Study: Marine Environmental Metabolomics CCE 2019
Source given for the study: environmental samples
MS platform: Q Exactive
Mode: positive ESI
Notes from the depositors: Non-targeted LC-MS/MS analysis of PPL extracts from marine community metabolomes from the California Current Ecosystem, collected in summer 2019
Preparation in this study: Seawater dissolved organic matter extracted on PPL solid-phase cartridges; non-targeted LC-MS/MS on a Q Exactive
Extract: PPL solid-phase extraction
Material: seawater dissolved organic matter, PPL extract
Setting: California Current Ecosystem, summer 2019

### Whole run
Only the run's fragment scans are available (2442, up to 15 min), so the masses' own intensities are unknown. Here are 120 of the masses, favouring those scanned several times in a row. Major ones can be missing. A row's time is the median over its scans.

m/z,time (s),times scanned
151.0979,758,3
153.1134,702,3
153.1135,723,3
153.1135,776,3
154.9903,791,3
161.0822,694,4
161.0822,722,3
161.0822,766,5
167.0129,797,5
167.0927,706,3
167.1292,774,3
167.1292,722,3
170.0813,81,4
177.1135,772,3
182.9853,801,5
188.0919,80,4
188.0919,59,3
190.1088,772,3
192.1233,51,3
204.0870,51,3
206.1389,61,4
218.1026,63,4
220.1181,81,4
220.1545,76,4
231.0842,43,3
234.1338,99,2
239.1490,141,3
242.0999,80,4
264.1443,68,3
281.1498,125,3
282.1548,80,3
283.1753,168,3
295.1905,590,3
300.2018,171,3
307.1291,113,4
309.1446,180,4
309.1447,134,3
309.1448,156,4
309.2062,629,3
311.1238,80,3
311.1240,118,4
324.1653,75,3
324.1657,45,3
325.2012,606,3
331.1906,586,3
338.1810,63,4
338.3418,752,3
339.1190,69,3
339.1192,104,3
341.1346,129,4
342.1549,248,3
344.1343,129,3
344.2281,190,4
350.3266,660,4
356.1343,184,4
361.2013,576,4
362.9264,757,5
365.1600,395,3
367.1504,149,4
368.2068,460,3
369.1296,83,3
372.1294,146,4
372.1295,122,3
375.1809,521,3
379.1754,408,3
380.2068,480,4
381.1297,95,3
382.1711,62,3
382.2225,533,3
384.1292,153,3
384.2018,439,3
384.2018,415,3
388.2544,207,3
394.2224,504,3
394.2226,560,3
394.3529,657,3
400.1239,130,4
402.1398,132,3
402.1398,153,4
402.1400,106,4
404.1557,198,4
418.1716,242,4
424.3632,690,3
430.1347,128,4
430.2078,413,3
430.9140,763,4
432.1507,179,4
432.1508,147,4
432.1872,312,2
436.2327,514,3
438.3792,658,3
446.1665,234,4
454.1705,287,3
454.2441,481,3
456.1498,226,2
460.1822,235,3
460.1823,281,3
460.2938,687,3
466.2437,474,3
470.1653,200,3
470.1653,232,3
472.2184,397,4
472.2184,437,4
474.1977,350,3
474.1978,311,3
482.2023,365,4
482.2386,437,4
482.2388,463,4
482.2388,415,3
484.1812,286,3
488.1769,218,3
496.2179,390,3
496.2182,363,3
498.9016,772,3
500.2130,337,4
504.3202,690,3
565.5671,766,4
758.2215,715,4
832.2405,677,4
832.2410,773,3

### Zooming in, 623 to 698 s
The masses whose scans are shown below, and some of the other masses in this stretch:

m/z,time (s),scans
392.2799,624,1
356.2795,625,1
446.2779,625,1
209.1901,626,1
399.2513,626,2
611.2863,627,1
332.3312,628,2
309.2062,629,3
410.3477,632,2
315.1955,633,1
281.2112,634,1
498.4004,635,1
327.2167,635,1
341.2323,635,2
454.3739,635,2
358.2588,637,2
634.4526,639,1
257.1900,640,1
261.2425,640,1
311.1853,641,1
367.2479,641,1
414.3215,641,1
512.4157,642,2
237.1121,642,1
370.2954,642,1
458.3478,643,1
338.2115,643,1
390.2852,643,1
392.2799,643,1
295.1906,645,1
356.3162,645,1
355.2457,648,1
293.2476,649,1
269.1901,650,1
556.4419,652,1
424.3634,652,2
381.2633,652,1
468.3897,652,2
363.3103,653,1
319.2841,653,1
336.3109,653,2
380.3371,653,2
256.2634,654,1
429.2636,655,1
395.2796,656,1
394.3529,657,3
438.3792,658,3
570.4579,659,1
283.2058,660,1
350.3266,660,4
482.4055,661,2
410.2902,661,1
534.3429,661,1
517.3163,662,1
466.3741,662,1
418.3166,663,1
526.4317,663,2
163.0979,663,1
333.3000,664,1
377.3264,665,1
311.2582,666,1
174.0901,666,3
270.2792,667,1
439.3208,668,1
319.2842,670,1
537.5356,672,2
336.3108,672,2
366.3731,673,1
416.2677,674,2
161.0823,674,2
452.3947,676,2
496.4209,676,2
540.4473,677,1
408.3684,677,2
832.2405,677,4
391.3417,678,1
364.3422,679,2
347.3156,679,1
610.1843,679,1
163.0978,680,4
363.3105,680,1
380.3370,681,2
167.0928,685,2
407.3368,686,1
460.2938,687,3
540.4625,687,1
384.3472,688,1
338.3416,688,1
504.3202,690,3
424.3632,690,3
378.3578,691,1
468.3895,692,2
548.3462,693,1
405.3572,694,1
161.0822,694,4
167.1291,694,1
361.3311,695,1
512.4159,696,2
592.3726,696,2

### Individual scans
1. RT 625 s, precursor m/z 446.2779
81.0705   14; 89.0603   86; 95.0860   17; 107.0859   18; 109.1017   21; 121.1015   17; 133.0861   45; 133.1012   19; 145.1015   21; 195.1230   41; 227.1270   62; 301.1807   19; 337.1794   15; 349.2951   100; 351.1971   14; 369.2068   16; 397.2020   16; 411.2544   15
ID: [M+NH4]+ of C19H40O8S; a weak lead is CCCCCCCCCCCOCCOCCOCCOCCOS(=O)(=O)O or something close to it. Confidence 0.54. Class: Organic sulfuric acids and derivatives. This scan alone may not settle the call.
Peak assignments: 81.0705 C6H9+; 89.0603 C4H9O2+; 95.0860 C7H11+; 107.0859 C8H11+; 109.1017 C8H13+; 121.1015 C9H13+; 133.0861 C6H13O3+; 133.1012 C10H13+; 145.1015 C11H13+; 195.1230 C8H19O5+; 349.2951 C19H41O5+

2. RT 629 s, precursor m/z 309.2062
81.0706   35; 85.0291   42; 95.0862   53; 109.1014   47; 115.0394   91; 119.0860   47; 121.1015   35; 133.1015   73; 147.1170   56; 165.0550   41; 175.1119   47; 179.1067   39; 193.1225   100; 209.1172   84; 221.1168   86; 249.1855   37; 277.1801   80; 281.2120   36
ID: Likely formula C18H28O4 ([M+H]+, ion C18H29O4+). Confidence 0.81.
Peak assignments: 81.0706 C6H9+; 85.0291 C4H5O2+; 95.0862 C7H11+; 109.1014 C8H13+; 115.0394 C5H7O3+; 119.0860 C9H11+; 121.1015 C9H13+; 133.1015 C10H13+; 147.1170 C11H15+; 165.0550 C9H9O3+; 175.1119 C12H15O+; 179.1067 C11H15O2+; 193.1225 C12H17O2+; 209.1172 C12H17O3+; 249.1855 C16H25O2+; 277.1801 C17H25O3+; 281.2120 C17H29O3+

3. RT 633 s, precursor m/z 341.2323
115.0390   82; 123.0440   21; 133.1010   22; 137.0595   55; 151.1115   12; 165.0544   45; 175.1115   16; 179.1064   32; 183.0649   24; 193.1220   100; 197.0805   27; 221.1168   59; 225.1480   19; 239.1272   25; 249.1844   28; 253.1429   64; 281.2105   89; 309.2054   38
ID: Ion formula probably C19H33O5+. This ion alone may not settle the call.

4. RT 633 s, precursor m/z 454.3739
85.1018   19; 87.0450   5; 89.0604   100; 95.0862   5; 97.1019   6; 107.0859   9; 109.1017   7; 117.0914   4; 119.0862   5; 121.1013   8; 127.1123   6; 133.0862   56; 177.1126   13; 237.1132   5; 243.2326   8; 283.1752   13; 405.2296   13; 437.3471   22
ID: [M+NH4]+ of C23H48O7; a weak lead is CCCCCCCCCCCOCCOCCOCCOCCOCCOCCO or something close to it. Confidence 0.62. Class: Organooxygen compounds.
Peak assignments: 85.1018 C6H13+; 87.0450 C4H7O2+; 89.0604 C4H9O2+; 95.0862 C7H11+; 97.1019 C7H13+; 107.0859 C8H11+; 109.1017 C8H13+; 117.0914 C6H13O2+; 119.0862 C9H11+; 121.1013 C9H13+; 127.1123 C8H15O+; 133.0862 C6H13O3+; 177.1126 C8H17O4+; 243.2326 C15H31O2+; 283.1752 C12H27O7+

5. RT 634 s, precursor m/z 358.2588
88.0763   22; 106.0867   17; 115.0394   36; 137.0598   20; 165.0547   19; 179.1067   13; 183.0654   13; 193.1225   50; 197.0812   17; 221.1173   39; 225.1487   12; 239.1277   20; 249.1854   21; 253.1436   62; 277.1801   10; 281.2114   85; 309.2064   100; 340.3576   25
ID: Ion formula probably C19H36NO5+. Confidence 0.85.
Peak assignments: 115.0394 C5H7O3+; 137.0598 C8H9O2+; 165.0547 C9H9O3+; 179.1067 C11H15O2+; 183.0654 C9H11O4+; 193.1225 C12H17O2+; 225.1487 C13H21O3+; 249.1854 C16H25O2+; 277.1801 C17H25O3+; 281.2114 C17H29O3+; 309.2064 C18H29O4+

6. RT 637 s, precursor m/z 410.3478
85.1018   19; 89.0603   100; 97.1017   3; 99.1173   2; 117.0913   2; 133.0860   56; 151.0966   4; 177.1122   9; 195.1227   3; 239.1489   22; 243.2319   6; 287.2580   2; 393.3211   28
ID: [M+NH4]+ of C21H44O6; a weak lead is 2-[2-[2-[2-(2-undecoxyethoxy)ethoxy]ethoxy]ethoxy]ethanol, CCCCCCCCCCCOCCOCCOCCOCCOCCO or something close to it. Confidence 0.66. Class: Organooxygen compounds.
Peak assignments: 85.1018 C6H13+; 151.0966 C6H15O4+; 239.1489 C10H23O6+

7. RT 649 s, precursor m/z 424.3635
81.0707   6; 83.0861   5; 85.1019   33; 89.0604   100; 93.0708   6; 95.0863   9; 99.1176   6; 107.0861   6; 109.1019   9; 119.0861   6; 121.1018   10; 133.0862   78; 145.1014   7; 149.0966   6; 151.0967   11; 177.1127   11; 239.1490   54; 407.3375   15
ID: Likely Laureth-5, CCCCCCCCCCCCOCCOCCOCCOCCOCCO or a close isomer (C22H46O6, [M+NH4]+). Confidence 0.78. Class: Organooxygen compounds.
Peak assignments: 81.0707 C6H9+; 83.0861 C6H11+; 85.1019 C6H13+; 93.0708 C7H9+; 95.0863 C7H11+; 99.1176 C7H15+; 107.0861 C8H11+; 109.1019 C8H13+; 119.0861 C9H11+; 121.1018 C9H13+; 145.1014 C11H13+; 149.0966 C10H13O+; 151.0967 C6H15O4+; 239.1490 C10H23O6+; 407.3375 C22H47O6+

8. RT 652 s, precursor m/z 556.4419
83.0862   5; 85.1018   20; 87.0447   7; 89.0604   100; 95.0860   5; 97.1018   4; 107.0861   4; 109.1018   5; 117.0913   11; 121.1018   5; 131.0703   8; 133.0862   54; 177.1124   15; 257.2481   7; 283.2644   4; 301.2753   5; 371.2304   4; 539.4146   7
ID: [M+NH4]+ of C28H58O9; a weak lead is Octaethylene glycol monododecyl ether, CCCCCCCCCCCCOCCOCCOCCOCCOCCOCCOCCOCCO or something close to it. Confidence 0.53. Class: Organooxygen compounds.
Structure candidates for C28H58O9 [M+NH4]+, most likely first: 0.34 Octaethylene glycol monododecyl ether, CCCCCCCCCCCCOCCOCCOCCOCCOCCOCCOCCOCCO; 0.66 not listed
Peak assignments: 83.0862 C6H11+; 85.1018 C6H13+; 87.0447 C4H7O2+; 89.0604 C4H9O2+; 95.0860 C7H11+; 97.1018 C7H13+; 107.0861 C8H11+; 109.1018 C8H13+; 117.0913 C6H13O2+; 121.1018 C9H13+; 131.0703 C6H11O3+; 133.0862 C6H13O3+; 177.1124 C8H17O4+; 257.2481 C16H33O2+; 301.2753 C18H37O3+; 371.2304 C16H35O9+

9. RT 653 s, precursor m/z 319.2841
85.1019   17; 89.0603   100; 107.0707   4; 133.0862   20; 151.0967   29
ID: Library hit: Triethylene Glycol Monododecyl Ether; C18H38O4; [M+H]+; C(CCCCC)CCCCCCOCCOCCOCCO. Chain, branch and double-bond positions are not determined.
Peak assignments: 85.1019 C6H13+; 107.0707 C4H11O3+; 151.0967 C6H15O4+

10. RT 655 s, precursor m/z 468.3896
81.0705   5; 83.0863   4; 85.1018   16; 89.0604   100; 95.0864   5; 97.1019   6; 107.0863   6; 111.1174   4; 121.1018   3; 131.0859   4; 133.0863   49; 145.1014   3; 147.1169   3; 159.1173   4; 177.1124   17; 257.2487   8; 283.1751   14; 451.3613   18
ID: Likely formula C24H50O7 ([M+NH4]+, ion C24H54NO7+). Confidence 0.79. Class: Organooxygen compounds.
Structure candidates for C24H50O7 [M+NH4]+, most likely first: 0.38 Hexaethylene glycol monododecyl ether, CCCCCCCCCCCCOCCOCCOCCOCCOCCOCCO; 0.05 CCCCCCCCCCC(C)OCCOCCOCCOCCOCCOCCO (in silico); 0.57 not listed
Peak assignments: 81.0705 C6H9+; 83.0863 C6H11+; 85.1018 C6H13+; 95.0864 C7H11+; 97.1019 C7H13+; 107.0863 C8H11+; 111.1174 C8H15+; 159.1173 C12H15+; 257.2487 C16H33O2+

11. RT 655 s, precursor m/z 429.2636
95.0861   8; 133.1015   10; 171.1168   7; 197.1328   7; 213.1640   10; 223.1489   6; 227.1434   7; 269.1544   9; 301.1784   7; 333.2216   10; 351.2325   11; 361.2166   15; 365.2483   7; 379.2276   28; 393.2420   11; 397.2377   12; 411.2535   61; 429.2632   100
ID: Composition C26H37O5+; not identified further. Confidence 0.99.
Peak assignments: 95.0861 C7H11+; 133.1015 C10H13+; 171.1168 C13H15+; 197.1328 C15H17+; 213.1640 C16H21+; 223.1489 C17H19+; 227.1434 C16H19O+; 269.1544 C18H21O2+; 333.2216 C24H29O+; 351.2325 C24H31O2+; 361.2166 C25H29O2+; 365.2483 C25H33O2+; 379.2276 C25H31O3+; 397.2377 C25H33O4+; 411.2535 C26H35O4+; 429.2632 C26H37O5+ precursor

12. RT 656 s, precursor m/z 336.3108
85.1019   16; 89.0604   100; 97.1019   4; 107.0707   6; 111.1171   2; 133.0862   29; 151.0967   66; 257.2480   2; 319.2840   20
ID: Comes out with scan 9, and the two masses fit one molecule, C18H38O4, as [M+H]+ there and [M+NH4]+ here. Likely Triethylene Glycol Monododecyl Ether, CCCCCCCCCCCCOCCOCCOCCO or a close isomer (C18H38O4, [M+NH4]+). Confidence 0.72. Class: Organooxygen compounds.
Peak assignments: 85.1019 C6H13+; 107.0707 C4H11O3+; 151.0967 C6H15O4+

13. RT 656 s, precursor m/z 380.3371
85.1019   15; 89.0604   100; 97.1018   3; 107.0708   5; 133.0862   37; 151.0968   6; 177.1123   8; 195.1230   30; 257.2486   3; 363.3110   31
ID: Likely 3,6,9,12-Tetraoxatetracosan-1-ol, CCCCCCCCCCCCOCCOCCOCCOCCO or a close isomer (C20H42O5, [M+NH4]+). Confidence 0.83. Class: Organooxygen compounds.
Peak assignments: 85.1019 C6H13+; 107.0708 C4H11O3+; 151.0968 C6H15O4+; 195.1230 C8H19O5+; 363.3110 C20H43O5+

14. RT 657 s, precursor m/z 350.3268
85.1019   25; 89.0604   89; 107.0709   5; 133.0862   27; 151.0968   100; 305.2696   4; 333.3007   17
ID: [M+NH4]+ of C19H40O4; a weak lead is 2-[2-(2-tridecoxyethoxy)ethoxy]ethanol, CCCCCCCCCCCCCOCCOCCOCCO or something close to it. Confidence 0.57. Class: Organooxygen compounds.
Peak assignments: 85.1019 C6H13+; 107.0709 C4H11O3+; 151.0968 C6H15O4+; 305.2696 C17H37O4+; 333.3007 C19H41O4+

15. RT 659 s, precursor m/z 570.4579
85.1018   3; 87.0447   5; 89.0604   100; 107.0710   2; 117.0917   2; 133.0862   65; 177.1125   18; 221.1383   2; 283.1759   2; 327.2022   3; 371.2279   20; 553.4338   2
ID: Likely formula C29H60O9 ([M+NH4]+, ion C29H64NO9+). Confidence 0.95. Class: Organooxygen compounds.
Structure candidates for C29H60O9 [M+NH4]+, most likely first: 0.26 CCCCCCCCCCCC(C)OCCOCCOCCOCCOCCOCCOCCOCCO; 0.14 CCCCCCCCCCCCCOCCOCCOCCOCCOCCOCCOCCOCCO; 0.04 CCCCCCCCCCC(CC)OCCOCCOCCOCCOCCOCCOCCOCCO (in silico); 0.03 CCCCCCC(CCCCCC)OCCOCCOCCOCCOCCOCCOCCOCCO (in silico); 0.53 not listed
Peak assignments: 87.0447 C4H7O2+; 89.0604 C4H9O2+; 133.0862 C6H13O3+; 177.1125 C8H17O4+; 371.2279 C16H35O9+

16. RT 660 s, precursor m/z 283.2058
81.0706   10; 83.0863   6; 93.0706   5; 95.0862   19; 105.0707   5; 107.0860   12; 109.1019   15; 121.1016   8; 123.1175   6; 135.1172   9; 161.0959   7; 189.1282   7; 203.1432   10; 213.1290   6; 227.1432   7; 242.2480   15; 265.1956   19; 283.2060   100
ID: Composition C20H27O+; not identified further. Confidence 1.00.
Peak assignments: 81.0706 C6H9+; 83.0863 C6H11+; 93.0706 C7H9+; 95.0862 C7H11+; 105.0707 C8H9+; 107.0860 C8H11+; 109.1019 C8H13+; 121.1016 C9H13+; 123.1175 C9H15+; 135.1172 C10H15+; 161.0959 C11H13O+; 189.1282 C13H17O+; 203.1432 C14H19O+; 213.1290 C15H17O+; 227.1432 C16H19O+; 265.1956 C20H25+; 283.2060 C20H27O+ precursor

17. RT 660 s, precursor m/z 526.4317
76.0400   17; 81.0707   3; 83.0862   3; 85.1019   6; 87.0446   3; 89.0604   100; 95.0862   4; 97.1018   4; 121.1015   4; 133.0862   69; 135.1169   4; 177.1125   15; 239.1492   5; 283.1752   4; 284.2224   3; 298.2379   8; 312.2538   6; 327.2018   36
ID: Likely formula C27H56O8 ([M+NH4]+, ion C27H60NO8+). Confidence 0.96. Class: Organooxygen compounds.
Structure candidates for C27H56O8 [M+NH4]+, most likely first: 0.19 CCCCCCCCCCCCCOCCOCCOCCOCCOCCOCCOCCO; 0.10 CCCCCCCCCCCC(C)OCCOCCOCCOCCOCCOCCOCCO (in silico); 0.71 not listed
Peak assignments: 85.1019 C6H13+; 121.1015 C9H13+; 239.1492 C10H23O6+; 327.2018 C14H31O8+

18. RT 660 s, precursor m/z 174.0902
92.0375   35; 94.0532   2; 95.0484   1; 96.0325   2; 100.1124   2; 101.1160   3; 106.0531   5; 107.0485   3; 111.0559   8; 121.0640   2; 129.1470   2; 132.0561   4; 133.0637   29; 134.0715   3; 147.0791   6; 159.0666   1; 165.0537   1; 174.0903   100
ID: Mass differences fit HCN to 147.0791. Small ions: 134.0715 C7H8N3+, 132.0561 C7H6N3+, 100.1124 C6H14N+.

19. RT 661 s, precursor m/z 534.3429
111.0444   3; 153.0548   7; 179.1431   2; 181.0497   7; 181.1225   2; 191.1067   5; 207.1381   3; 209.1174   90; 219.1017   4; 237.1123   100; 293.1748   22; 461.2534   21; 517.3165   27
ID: Likely formula C30H44O7 ([M+NH4]+, ion C30H48NO7+). Confidence 0.93.
Peak assignments: 153.0548 C8H9O3+; 181.0497 C9H9O4+; 191.1067 C12H15O2+; 209.1174 C12H17O3+; 237.1123 C13H17O4+; 293.1748 C17H25O4+; 461.2534 C26H37O7+; 517.3165 C30H45O7+

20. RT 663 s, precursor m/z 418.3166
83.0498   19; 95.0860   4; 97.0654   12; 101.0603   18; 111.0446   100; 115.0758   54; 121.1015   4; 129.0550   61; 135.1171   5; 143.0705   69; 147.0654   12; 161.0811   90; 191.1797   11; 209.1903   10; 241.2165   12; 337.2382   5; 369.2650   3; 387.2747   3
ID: Likely formula C22H40O6 ([M+NH4]+, ion C22H44NO6+). Confidence 1.00. Class: Fatty Acyls.
Peak assignments: 83.0498 C5H7O+; 95.0860 C7H11+; 97.0654 C6H9O+; 101.0603 C5H9O2+; 111.0446 C6H7O2+; 115.0758 C6H11O2+; 121.1015 C9H13+; 129.0550 C6H9O3+; 135.1171 C10H15+; 143.0705 C7H11O3+; 147.0654 C6H11O4+; 161.0811 C7H13O4+; 191.1797 C14H23+; 209.1903 C14H25O+; 241.2165 C15H29O2+; 337.2382 C20H33O4+

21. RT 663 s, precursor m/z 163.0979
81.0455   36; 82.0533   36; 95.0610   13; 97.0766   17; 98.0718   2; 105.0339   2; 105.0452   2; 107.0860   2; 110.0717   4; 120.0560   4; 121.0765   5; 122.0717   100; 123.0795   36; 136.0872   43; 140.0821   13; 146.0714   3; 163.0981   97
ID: Composition C8H11N4+; not identified further. Confidence 1.00.
Peak assignments: 81.0455 C4H5N2+; 95.0610 C5H7N2+; 97.0766 C5H9N2+; 110.0717 C5H8N3+; 121.0765 C7H9N2+; 122.0717 C6H8N3+; 123.0795 C6H9N3+•; 136.0872 C7H10N3+; 163.0981 C8H11N4+ precursor

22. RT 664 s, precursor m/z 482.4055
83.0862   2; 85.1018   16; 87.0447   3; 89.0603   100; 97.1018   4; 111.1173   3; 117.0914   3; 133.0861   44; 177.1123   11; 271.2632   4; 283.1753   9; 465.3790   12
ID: Likely formula C25H52O7 ([M+NH4]+, ion C25H56NO7+). Confidence 0.99. Class: Organooxygen compounds.
Peak assignments: 85.1018 C6H13+; 283.1753 C12H27O7+; 465.3790 C25H53O7+

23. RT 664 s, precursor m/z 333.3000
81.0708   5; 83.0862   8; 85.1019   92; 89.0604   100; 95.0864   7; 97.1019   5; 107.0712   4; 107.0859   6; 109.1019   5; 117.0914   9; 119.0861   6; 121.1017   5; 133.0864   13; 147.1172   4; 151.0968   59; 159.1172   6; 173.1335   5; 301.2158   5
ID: Appears at about the same time as scan 14, and the two masses fit one molecule, C19H40O4, as [M+NH4]+ there and [M+H]+ here. [M+H]+ of C19H40O4; a weak lead is 2-[2-(2-tridecoxyethoxy)ethoxy]ethanol, CCCCCCCCCCCCCOCCOCCOCCO or something close to it. Confidence 0.51. Class: Organooxygen compounds.
Structure candidates for C19H40O4 [M+H]+, most likely first: 0.18 2-[2-(2-tridecoxyethoxy)ethoxy]ethanol, CCCCCCCCCCCCCOCCOCCOCCO; 0.82 not listed
Peak assignments: 81.0708 C6H9+; 83.0862 C6H11+; 85.1019 C6H13+; 95.0864 C7H11+; 97.1019 C7H13+; 107.0712 C4H11O3+; 107.0859 C8H11+; 109.1019 C8H13+; 117.0914 C6H13O2+; 119.0861 C9H11+; 121.1017 C9H13+; 147.1172 C11H15+; 151.0968 C6H15O4+

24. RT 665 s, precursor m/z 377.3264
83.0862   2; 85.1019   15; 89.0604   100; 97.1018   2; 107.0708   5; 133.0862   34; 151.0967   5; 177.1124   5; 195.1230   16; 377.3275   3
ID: Likely formula C21H44O5 ([M+H]+, ion C21H45O5+). Confidence 0.98. Class: Organooxygen compounds.
Structure candidates for C21H44O5 [M+H]+, most likely first: 0.43 2-[2-[2-(2-tridecoxyethoxy)ethoxy]ethoxy]ethanol, CCCCCCCCCCCCCOCCOCCOCCOCCO; 0.05 2-[2-[2-[2-(11-methyldodecoxy)ethoxy]ethoxy]ethoxy]ethanol, CC(C)CCCCCCCCCCOCCOCCOCCOCCO; 0.52 not listed
Peak assignments: 85.1019 C6H13+; 107.0708 C4H11O3+; 151.0967 C6H15O4+; 195.1230 C8H19O5+; 377.3275 C21H45O5+ precursor

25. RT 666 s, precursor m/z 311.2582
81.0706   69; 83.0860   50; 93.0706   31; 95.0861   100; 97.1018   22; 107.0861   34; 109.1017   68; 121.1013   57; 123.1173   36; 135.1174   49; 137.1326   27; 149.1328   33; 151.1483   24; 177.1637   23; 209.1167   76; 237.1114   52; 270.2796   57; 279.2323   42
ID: Composition C19H35O3+; not identified further. Confidence 0.99.
Peak assignments: 81.0706 C6H9+; 83.0860 C6H11+; 93.0706 C7H9+; 95.0861 C7H11+; 97.1018 C7H13+; 107.0861 C8H11+; 109.1017 C8H13+; 121.1013 C9H13+; 123.1173 C9H15+; 135.1174 C10H15+; 137.1326 C10H17+; 149.1328 C11H17+; 151.1483 C11H19+; 177.1637 C13H21+; 279.2323 C18H31O2+

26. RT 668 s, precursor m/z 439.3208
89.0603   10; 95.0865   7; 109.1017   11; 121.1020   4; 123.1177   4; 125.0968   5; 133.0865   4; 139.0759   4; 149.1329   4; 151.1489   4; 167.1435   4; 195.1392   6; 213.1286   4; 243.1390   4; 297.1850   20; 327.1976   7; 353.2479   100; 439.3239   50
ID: Composition C29H43O3+; not identified further. Confidence 0.97.
Peak assignments: 95.0865 C7H11+; 109.1017 C8H13+; 125.0968 C8H13O+; 139.0759 C8H11O2+; 149.1329 C11H17+; 195.1392 C12H19O2+; 213.1286 C15H17O+; 297.1850 C20H25O2+; 327.1976 C21H27O3+; 353.2479 C24H33O2+; 439.3239 C29H43O3+ precursor

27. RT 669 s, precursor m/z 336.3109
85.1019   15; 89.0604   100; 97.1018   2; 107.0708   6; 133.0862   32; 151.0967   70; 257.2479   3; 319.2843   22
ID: Likely Triethylene Glycol Monododecyl Ether, CCCCCCCCCCCCOCCOCCOCCO or a close isomer (C18H38O4, [M+NH4]+). Confidence 0.72. Class: Organooxygen compounds.
Peak assignments: 85.1019 C6H13+; 107.0708 C4H11O3+; 151.0967 C6H15O4+

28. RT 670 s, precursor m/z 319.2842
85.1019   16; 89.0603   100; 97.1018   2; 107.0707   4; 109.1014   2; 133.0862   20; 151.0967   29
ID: Comes out with scan 27, and together they fit one molecule, C18H38O4, as [M+NH4]+ there and [M+H]+ here. Level 3: C18H38O4 | [M+H]+ | Triethylene Glycol Monododecyl Ether or isomer | CCCCCCCCCCCCOCCOCCOCCO Branching and double-bond position are not determined by this spectrum.
Peak assignments: 85.1019 C6H13+; 97.1018 C7H13+; 107.0707 C4H11O3+; 151.0967 C6H15O4+

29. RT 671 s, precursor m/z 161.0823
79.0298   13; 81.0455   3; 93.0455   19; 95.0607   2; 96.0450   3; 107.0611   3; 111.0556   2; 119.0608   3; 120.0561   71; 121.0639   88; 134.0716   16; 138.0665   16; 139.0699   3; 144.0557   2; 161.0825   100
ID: Composition C8H9N4+; not identified further. Confidence 1.00.
Peak assignments: 79.0298 C4H3N2+; 93.0455 C5H5N2+; 120.0561 C6H6N3+; 121.0639 C6H7N3+•; 134.0716 C7H8N3+; 161.0825 C8H9N4+ precursor

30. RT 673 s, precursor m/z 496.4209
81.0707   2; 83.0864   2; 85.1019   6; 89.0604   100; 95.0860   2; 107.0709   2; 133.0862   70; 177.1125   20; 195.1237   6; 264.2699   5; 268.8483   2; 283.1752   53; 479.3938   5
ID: Likely formula C26H54O7 ([M+NH4]+, ion C26H58NO7+). Confidence 0.91. Class: Organooxygen compounds.
Peak assignments: 85.1019 C6H13+; 195.1237 C8H19O5+; 264.2699 C18H34N+; 283.1752 C12H27O7+

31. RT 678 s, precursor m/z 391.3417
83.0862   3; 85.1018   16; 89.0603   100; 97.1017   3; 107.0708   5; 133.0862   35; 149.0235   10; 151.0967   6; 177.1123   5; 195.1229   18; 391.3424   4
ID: Composition C22H47O5+; not identified further. Confidence 1.00. Class: Organooxygen compounds.
Peak assignments: 85.1018 C6H13+; 107.0708 C4H11O3+; 151.0967 C6H15O4+; 195.1229 C8H19O5+; 391.3424 C22H47O5+ precursor

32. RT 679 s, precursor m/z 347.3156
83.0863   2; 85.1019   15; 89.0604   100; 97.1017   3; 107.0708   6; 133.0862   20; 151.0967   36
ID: Composition C20H43O4+; not identified further. Confidence 1.00. Class: Organooxygen compounds.
Peak assignments: 85.1019 C6H13+; 107.0708 C4H11O3+; 151.0967 C6H15O4+

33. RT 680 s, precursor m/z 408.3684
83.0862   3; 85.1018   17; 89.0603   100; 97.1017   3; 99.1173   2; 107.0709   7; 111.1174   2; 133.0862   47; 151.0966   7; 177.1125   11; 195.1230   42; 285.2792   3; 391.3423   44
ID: [M+NH4]+ of C22H46O5; a weak lead is 2-[2-[2-(2-tetradecoxyethoxy)ethoxy]ethoxy]ethanol, CCCCCCCCCCCCCCOCCOCCOCCOCCO or something close to it. Confidence 0.69. Class: Organooxygen compounds.
Peak assignments: 85.1018 C6H13+; 107.0709 C4H11O3+; 151.0966 C6H15O4+; 195.1230 C8H19O5+; 391.3423 C22H47O5+

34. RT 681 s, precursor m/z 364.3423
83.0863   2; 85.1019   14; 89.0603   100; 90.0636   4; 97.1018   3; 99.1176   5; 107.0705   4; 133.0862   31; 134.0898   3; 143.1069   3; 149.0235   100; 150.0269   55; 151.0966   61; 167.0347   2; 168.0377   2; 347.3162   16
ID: Likely formula C20H42O4 ([M+NH4]+, ion C20H46NO4+). Confidence 0.93. Class: Organooxygen compounds.
Structure candidates for C20H42O4 [M+NH4]+, most likely first: 0.30 2-[2-(2-tetradecoxyethoxy)ethoxy]ethanol, CCCCCCCCCCCCCCOCCOCCOCCO; 0.70 not listed
Peak assignments: 85.1019 C6H13+; 99.1176 C7H15+; 107.0705 C4H11O3+; 151.0966 C6H15O4+; 347.3162 C20H43O4+

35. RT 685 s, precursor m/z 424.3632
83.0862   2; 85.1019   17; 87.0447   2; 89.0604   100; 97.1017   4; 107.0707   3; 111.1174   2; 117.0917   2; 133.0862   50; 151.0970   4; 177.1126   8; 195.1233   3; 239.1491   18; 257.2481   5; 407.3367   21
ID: Likely Laureth-5, CCCCCCCCCCCCOCCOCCOCCOCCOCCO or a close isomer (C22H46O6, [M+NH4]+). Confidence 0.82. Class: Organooxygen compounds.
Peak assignments: 85.1019 C6H13+; 239.1491 C10H23O6+

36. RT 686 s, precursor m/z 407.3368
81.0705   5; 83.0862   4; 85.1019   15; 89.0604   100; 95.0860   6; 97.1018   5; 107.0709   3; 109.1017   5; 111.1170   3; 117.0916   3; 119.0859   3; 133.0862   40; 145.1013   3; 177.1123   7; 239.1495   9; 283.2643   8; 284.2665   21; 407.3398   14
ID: Comes out with scan 35, and the two masses fit one molecule, C22H46O6, as [M+NH4]+ there and [M+H]+ here. [M+H]+ of C22H46O6. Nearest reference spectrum Laureth-5, CCCCCCCCCCCCOCCOCCOCCOCCOCCO; the fit is partial, so an isomer is as likely. Branching and double-bond position are not determined by this spectrum. (Organooxygen compounds).
Peak assignments: 83.0862 C6H11+; 85.1019 C6H13+; 97.1018 C7H13+; 111.1170 C8H15+; 117.0916 C6H13O2+; 239.1495 C10H23O6+; 407.3398 C22H47O6+ precursor

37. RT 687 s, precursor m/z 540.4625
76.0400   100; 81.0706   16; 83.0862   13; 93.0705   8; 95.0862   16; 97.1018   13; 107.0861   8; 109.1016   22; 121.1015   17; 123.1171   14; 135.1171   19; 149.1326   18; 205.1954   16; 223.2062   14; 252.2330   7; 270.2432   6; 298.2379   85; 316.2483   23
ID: Composition C32H62NO5+; not identified further. Confidence 1.00. Class: Carboxylic acids and derivatives.
Peak assignments: 76.0400 C2H6NO2+; 81.0706 C6H9+; 83.0862 C6H11+; 93.0705 C7H9+; 95.0862 C7H11+; 97.1018 C7H13+; 107.0861 C8H11+; 109.1016 C8H13+; 121.1015 C9H13+; 123.1171 C9H15+; 135.1171 C10H15+; 149.1326 C11H17+; 205.1954 C15H25+; 223.2062 C15H27O+; 252.2330 C16H30NO+; 270.2432 C16H32NO2+; 298.2379 C17H32NO3+

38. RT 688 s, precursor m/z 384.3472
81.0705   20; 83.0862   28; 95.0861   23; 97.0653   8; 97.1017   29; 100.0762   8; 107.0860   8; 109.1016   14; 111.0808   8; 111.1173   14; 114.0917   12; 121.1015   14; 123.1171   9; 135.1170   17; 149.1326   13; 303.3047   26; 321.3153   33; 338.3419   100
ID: Likely formula C23H45NO3 ([M+H]+, ion C23H46NO3+). Confidence 0.98.
Structure candidates for C23H45NO3 [M+H]+, most likely first: 0.14 23-amino-23-oxotricosanoic acid, NC(=O)CCCCCCCCCCCCCCCCCCCCCC(=O)O; 0.86 not listed
Peak assignments: 81.0705 C6H9+; 83.0862 C6H11+; 95.0861 C7H11+; 97.0653 C6H9O+; 97.1017 C7H13+; 100.0762 C5H10NO+; 107.0860 C8H11+; 109.1016 C8H13+; 111.0808 C7H11O+; 111.1173 C8H15+; 114.0917 C6H12NO+; 121.1015 C9H13+; 123.1171 C9H15+; 135.1170 C10H15+; 149.1326 C11H17+; 303.3047 C22H39+; 321.3153 C22H41O+; 338.3419 C22H44NO+

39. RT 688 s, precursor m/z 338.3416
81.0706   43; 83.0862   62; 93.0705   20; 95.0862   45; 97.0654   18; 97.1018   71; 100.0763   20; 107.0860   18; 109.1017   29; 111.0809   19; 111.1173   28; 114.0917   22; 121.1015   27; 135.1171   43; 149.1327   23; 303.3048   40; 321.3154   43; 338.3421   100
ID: Composition C22H44NO+; not identified further. Confidence 1.00. Class: Fatty Acyls.
Peak assignments: 81.0706 C6H9+; 83.0862 C6H11+; 93.0705 C7H9+; 95.0862 C7H11+; 97.0654 C6H9O+; 97.1018 C7H13+; 100.0763 C5H10NO+; 107.0860 C8H11+; 109.1017 C8H13+; 111.0809 C7H11O+; 111.1173 C8H15+; 114.0917 C6H12NO+; 121.1015 C9H13+; 135.1171 C10H15+; 149.1327 C11H17+; 303.3048 C22H39+; 321.3154 C22H41O+; 338.3421 C22H44NO+ precursor

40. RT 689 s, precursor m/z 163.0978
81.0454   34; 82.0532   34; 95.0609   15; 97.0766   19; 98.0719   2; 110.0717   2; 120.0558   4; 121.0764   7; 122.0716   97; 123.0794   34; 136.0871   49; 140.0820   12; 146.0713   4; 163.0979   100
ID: Composition C8H11N4+; not identified further. Confidence 1.00.
Peak assignments: 81.0454 C4H5N2+; 95.0609 C5H7N2+; 97.0766 C5H9N2+; 121.0764 C7H9N2+; 122.0716 C6H8N3+; 123.0794 C6H9N3+•; 136.0871 C7H10N3+; 146.0713 C8H8N3+; 163.0979 C8H11N4+ precursor

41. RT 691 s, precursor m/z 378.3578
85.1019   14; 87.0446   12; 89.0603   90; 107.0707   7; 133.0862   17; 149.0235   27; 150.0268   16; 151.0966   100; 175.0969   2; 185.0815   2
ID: [M+NH4]+ of C21H44O4; a weak lead is 2-[2-(2-pentadecoxyethoxy)ethoxy]ethanol, CCCCCCCCCCCCCCCOCCOCCOCCO or something close to it. Confidence 0.63. Class: Organooxygen compounds.
Peak assignments: 85.1019 C6H13+; 87.0446 C4H7O2+; 107.0707 C4H11O3+; 151.0966 C6H15O4+

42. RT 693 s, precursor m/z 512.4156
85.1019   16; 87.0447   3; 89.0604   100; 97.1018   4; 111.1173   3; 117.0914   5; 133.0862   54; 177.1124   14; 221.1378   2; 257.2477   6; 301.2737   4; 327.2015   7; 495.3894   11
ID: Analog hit: Polidocanol | CCCCCCCCCCCCOCCOCCOCCOCCOCCOCCOCCOCCOCCO | [M+NH4]+ | delta -88.0524 | -C4H8O2. So [M+NH4]+ of C26H54O8. The link is tentative.
Peak assignments: 85.1019 C6H13+; 87.0447 C4H7O2+; 89.0604 C4H9O2+; 97.1018 C7H13+; 111.1173 C8H15+; 117.0914 C6H13O2+; 133.0862 C6H13O3+; 177.1124 C8H17O4+; 257.2477 C16H33O2+; 327.2015 C14H31O8+; 495.3894 C26H55O8+

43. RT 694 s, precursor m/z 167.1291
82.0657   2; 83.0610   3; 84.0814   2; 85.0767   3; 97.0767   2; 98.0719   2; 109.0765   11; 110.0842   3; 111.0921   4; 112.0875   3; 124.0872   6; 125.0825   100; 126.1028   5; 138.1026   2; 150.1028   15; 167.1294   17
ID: Composition C8H15N4+; not identified further. Confidence 1.00.
Peak assignments: 109.0765 C6H9N2+; 124.0872 C6H10N3+; 125.0825 C5H9N4+; 126.1028 C6H12N3+; 150.1028 C8H12N3+; 167.1294 C8H15N4+ precursor

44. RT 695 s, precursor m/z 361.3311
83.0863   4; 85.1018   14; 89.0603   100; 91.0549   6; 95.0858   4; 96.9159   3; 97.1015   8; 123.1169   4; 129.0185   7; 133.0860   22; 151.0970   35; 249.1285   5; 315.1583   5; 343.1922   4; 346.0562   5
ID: Comes out with scan 41, and the two masses fit one molecule, C21H44O4, as [M+NH4]+ there and [M+H]+ here. So this ion is probably C21H45O4+.
Structure candidates for C21H44O4 [M+H]+, most likely first: 0.47 2-[2-(2-pentadecoxyethoxy)ethoxy]ethanol, CCCCCCCCCCCCCCCOCCOCCOCCO; 0.53 not listed
Peak assignments: 83.0863 C6H11+; 85.1018 C6H13+; 91.0549 C7H7+; 97.1015 C7H13+; 123.1169 C9H15+; 151.0970 C6H15O4+

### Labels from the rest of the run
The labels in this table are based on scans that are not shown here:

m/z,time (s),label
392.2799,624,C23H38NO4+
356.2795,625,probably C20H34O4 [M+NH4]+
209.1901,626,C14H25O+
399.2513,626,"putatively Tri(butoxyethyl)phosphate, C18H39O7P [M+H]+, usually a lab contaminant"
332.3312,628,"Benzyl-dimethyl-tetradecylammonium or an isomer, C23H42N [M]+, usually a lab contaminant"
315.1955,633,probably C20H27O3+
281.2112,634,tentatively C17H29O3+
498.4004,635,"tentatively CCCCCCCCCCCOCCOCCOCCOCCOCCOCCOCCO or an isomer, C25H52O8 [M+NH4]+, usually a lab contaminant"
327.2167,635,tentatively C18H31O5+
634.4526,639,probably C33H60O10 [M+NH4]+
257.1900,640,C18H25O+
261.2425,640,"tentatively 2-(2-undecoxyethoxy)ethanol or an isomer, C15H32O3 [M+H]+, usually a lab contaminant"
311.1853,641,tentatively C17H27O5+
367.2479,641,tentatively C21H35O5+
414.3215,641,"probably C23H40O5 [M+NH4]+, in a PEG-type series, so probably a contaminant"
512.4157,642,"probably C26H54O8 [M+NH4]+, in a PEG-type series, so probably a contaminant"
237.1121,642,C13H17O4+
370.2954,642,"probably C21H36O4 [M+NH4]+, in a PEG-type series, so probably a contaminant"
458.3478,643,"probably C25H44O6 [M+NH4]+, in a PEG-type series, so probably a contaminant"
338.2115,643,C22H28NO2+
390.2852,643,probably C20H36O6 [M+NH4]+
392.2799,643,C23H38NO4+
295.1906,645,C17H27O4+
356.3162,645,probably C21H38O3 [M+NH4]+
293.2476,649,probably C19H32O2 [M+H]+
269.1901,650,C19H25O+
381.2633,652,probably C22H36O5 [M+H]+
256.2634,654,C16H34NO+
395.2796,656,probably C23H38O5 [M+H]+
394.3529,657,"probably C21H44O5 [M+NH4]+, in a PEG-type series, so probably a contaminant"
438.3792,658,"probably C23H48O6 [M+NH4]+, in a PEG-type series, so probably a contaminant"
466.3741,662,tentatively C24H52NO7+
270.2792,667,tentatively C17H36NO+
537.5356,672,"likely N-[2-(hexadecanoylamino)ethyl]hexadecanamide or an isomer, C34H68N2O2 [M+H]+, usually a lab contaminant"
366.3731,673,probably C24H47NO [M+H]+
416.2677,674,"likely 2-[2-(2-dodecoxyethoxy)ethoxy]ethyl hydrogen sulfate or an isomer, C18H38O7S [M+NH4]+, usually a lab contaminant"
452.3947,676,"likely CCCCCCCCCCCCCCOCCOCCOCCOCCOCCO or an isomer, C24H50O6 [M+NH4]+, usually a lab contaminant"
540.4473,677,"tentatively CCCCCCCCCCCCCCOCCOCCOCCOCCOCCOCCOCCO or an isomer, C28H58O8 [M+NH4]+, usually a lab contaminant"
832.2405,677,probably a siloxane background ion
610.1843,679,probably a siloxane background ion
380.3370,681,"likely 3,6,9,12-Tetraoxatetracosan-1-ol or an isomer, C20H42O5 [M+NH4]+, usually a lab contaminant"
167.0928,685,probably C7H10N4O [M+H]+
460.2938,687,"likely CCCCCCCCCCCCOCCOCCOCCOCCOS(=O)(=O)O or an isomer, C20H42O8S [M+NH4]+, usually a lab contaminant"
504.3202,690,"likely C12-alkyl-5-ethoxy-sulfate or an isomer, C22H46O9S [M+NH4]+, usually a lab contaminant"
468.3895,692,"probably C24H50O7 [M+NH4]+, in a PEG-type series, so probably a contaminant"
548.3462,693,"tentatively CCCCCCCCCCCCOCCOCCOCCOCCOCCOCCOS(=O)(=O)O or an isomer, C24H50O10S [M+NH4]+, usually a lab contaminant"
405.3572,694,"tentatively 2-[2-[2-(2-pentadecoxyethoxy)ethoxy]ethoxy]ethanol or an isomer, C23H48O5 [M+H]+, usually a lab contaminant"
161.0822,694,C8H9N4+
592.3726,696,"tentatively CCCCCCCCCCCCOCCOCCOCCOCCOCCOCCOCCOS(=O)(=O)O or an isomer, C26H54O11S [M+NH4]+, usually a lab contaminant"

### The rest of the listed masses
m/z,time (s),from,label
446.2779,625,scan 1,"tentatively CCCCCCCCCCCOCCOCCOCCOCCOS(=O)(=O)O or an isomer, C19H40O8S [M+NH4]+, usually a lab contaminant"
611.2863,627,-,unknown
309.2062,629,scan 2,probably C18H28O4 [M+H]+
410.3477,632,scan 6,"tentatively 2-[2-[2-[2-(2-undecoxyethoxy)ethoxy]ethoxy]ethoxy]ethanol or an isomer, C21H44O6 [M+NH4]+, usually a lab contaminant"
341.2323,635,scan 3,tentatively C19H33O5+
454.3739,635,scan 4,"tentatively CCCCCCCCCCCOCCOCCOCCOCCOCCOCCO or an isomer, C23H48O7 [M+NH4]+, usually a lab contaminant"
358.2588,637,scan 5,tentatively C19H36NO5+
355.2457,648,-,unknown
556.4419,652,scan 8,"tentatively Octaethylene glycol monododecyl ether or an isomer, C28H58O9 [M+NH4]+, usually a lab contaminant"
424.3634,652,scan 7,"likely Laureth-5 or an isomer, C22H46O6 [M+NH4]+, usually a lab contaminant"
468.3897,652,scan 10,"probably C24H50O7 [M+NH4]+, in a PEG-type series, so probably a contaminant"
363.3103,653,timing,"probably [M+H]+ of the molecule that gives 380.3371 (likely 3,6,9,12-Tetraoxatetracosan-1-ol or an isomer), usually a lab contaminant"
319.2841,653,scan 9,"putatively Triethylene Glycol Monododecyl Ether or an isomer, C18H38O4 [M+H]+, usually a lab contaminant"
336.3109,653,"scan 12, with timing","probably [M+NH4]+ of the molecule that gives 319.2841 (putatively Triethylene Glycol Monododecyl Ether or an isomer), usually a lab contaminant"
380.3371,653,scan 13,"likely 3,6,9,12-Tetraoxatetracosan-1-ol or an isomer, C20H42O5 [M+NH4]+, usually a lab contaminant"
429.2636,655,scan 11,C26H37O5+
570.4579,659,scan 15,"probably C29H60O9 [M+NH4]+, in a PEG-type series, so probably a contaminant"
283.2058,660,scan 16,C20H27O+
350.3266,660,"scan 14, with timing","probably [M+NH4]+ of the molecule that gives 333.3000 (tentatively 2-[2-(2-tridecoxyethoxy)ethoxy]ethanol or an isomer), usually a lab contaminant"
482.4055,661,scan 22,"probably C25H52O7 [M+NH4]+, in a PEG-type series, so probably a contaminant"
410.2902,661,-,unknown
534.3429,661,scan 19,probably C30H44O7 [M+NH4]+
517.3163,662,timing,probably [M+H]+ of the molecule that gives 534.3429 (C30H44O7)
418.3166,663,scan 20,probably C22H40O6 [M+NH4]+
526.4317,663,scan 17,"probably C27H56O8 [M+NH4]+, in a PEG-type series, so probably a contaminant"
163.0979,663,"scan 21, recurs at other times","C8H11N4+ (perhaps background, or a peak's tail)"
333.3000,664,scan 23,"tentatively 2-[2-(2-tridecoxyethoxy)ethoxy]ethanol or an isomer, C19H40O4 [M+H]+, usually a lab contaminant"
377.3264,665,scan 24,probably C21H44O5 [M+H]+
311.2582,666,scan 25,C19H35O3+
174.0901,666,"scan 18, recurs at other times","unknown (perhaps background, or a peak's tail)"
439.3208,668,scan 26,C29H43O3+
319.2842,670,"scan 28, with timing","probably [M+H]+ of the molecule that gives 336.3108 (likely Triethylene Glycol Monododecyl Ether or an isomer), usually a lab contaminant"
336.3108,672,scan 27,"likely Triethylene Glycol Monododecyl Ether or an isomer, C18H38O4 [M+NH4]+, usually a lab contaminant"
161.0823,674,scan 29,C8H9N4+
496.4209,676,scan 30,"probably C26H54O7 [M+NH4]+, in a PEG-type series, so probably a contaminant"
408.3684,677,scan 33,"tentatively 2-[2-[2-(2-tetradecoxyethoxy)ethoxy]ethoxy]ethanol or an isomer, C22H46O5 [M+NH4]+, usually a lab contaminant"
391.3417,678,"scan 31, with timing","probably [M+H]+ of the molecule that gives 408.3684 (C22H46O5), usually a lab contaminant"
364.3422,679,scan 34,"probably C20H42O4 [M+NH4]+, in a PEG-type series, so probably a contaminant"
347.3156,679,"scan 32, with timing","probably [M+H]+ of the molecule that gives 364.3422 (C20H42O4), in a PEG-type series, so probably a contaminant"
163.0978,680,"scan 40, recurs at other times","C8H11N4+ (perhaps background, or a peak's tail)"
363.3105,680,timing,"probably [M+H]+ of the molecule that gives 380.3370 (likely 3,6,9,12-Tetraoxatetracosan-1-ol or an isomer), usually a lab contaminant"
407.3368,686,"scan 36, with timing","probably [M+H]+ of the molecule that gives 424.3632 (likely Laureth-5 or an isomer), usually a lab contaminant"
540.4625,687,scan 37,C32H62NO5+
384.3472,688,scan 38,probably C23H45NO3 [M+H]+
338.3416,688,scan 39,C22H44NO+
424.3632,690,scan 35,"likely Laureth-5 or an isomer, C22H46O6 [M+NH4]+, usually a lab contaminant"
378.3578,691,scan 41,"tentatively 2-[2-(2-pentadecoxyethoxy)ethoxy]ethanol or an isomer, C21H44O4 [M+NH4]+, usually a lab contaminant"
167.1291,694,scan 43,C8H15N4+
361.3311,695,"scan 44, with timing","probably [M+H]+ of the molecule that gives 378.3578 (tentatively 2-[2-(2-pentadecoxyethoxy)ethoxy]ethanol or an isomer), usually a lab contaminant"
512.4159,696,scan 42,"probably C26H54O8 [M+NH4]+, in a PEG-type series, so probably a contaminant"

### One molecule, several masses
- At 653 s, 2 masses probably come from one molecule, putatively Triethylene Glycol Monododecyl Ether or an isomer (C18H38O4), usually a lab contaminant: 319.2841 [M+H]+ and 336.3109 [M+NH4]+.
- At 653 s, 2 masses probably come from one molecule, likely 3,6,9,12-Tetraoxatetracosan-1-ol or an isomer (C20H42O5), usually a lab contaminant: 380.3371 [M+NH4]+ and 363.3103 [M+H]+.
- At 661 s, 2 masses probably come from one molecule, C30H44O7: 534.3429 [M+NH4]+ and 517.3163 [M+H]+.
- At 664 s, 2 masses probably come from one molecule, tentatively 2-[2-(2-tridecoxyethoxy)ethoxy]ethanol or an isomer (C19H40O4), usually a lab contaminant: 333.3000 [M+H]+ and 350.3266 [M+NH4]+.
- At 672 s, 2 masses probably come from one molecule, likely Triethylene Glycol Monododecyl Ether or an isomer (C18H38O4), usually a lab contaminant: 336.3108 [M+NH4]+ and 319.2842 [M+H]+.
- At 677 s, 2 masses probably come from one molecule, tentatively 2-[2-[2-(2-tetradecoxyethoxy)ethoxy]ethoxy]ethanol or an isomer (C22H46O5), usually a lab contaminant: 408.3684 [M+NH4]+ and 391.3417 [M+H]+.
- At 679 s, 2 masses probably come from one molecule, C20H42O4, in a PEG-type series, so probably a contaminant: 364.3422 [M+NH4]+ and 347.3156 [M+H]+.
- At 681 s, 2 masses probably come from one molecule, likely 3,6,9,12-Tetraoxatetracosan-1-ol or an isomer (C20H42O5), usually a lab contaminant: 380.3370 [M+NH4]+ and 363.3105 [M+H]+.
- At 690 s, 2 masses probably come from one molecule, likely Laureth-5 or an isomer (C22H46O6), usually a lab contaminant: 424.3632 [M+NH4]+ and 407.3368 [M+H]+.
- At 691 s, 2 masses probably come from one molecule, tentatively 2-[2-(2-pentadecoxyethoxy)ethoxy]ethanol or an isomer (C21H44O4), usually a lab contaminant: 378.3578 [M+NH4]+ and 361.3311 [M+H]+.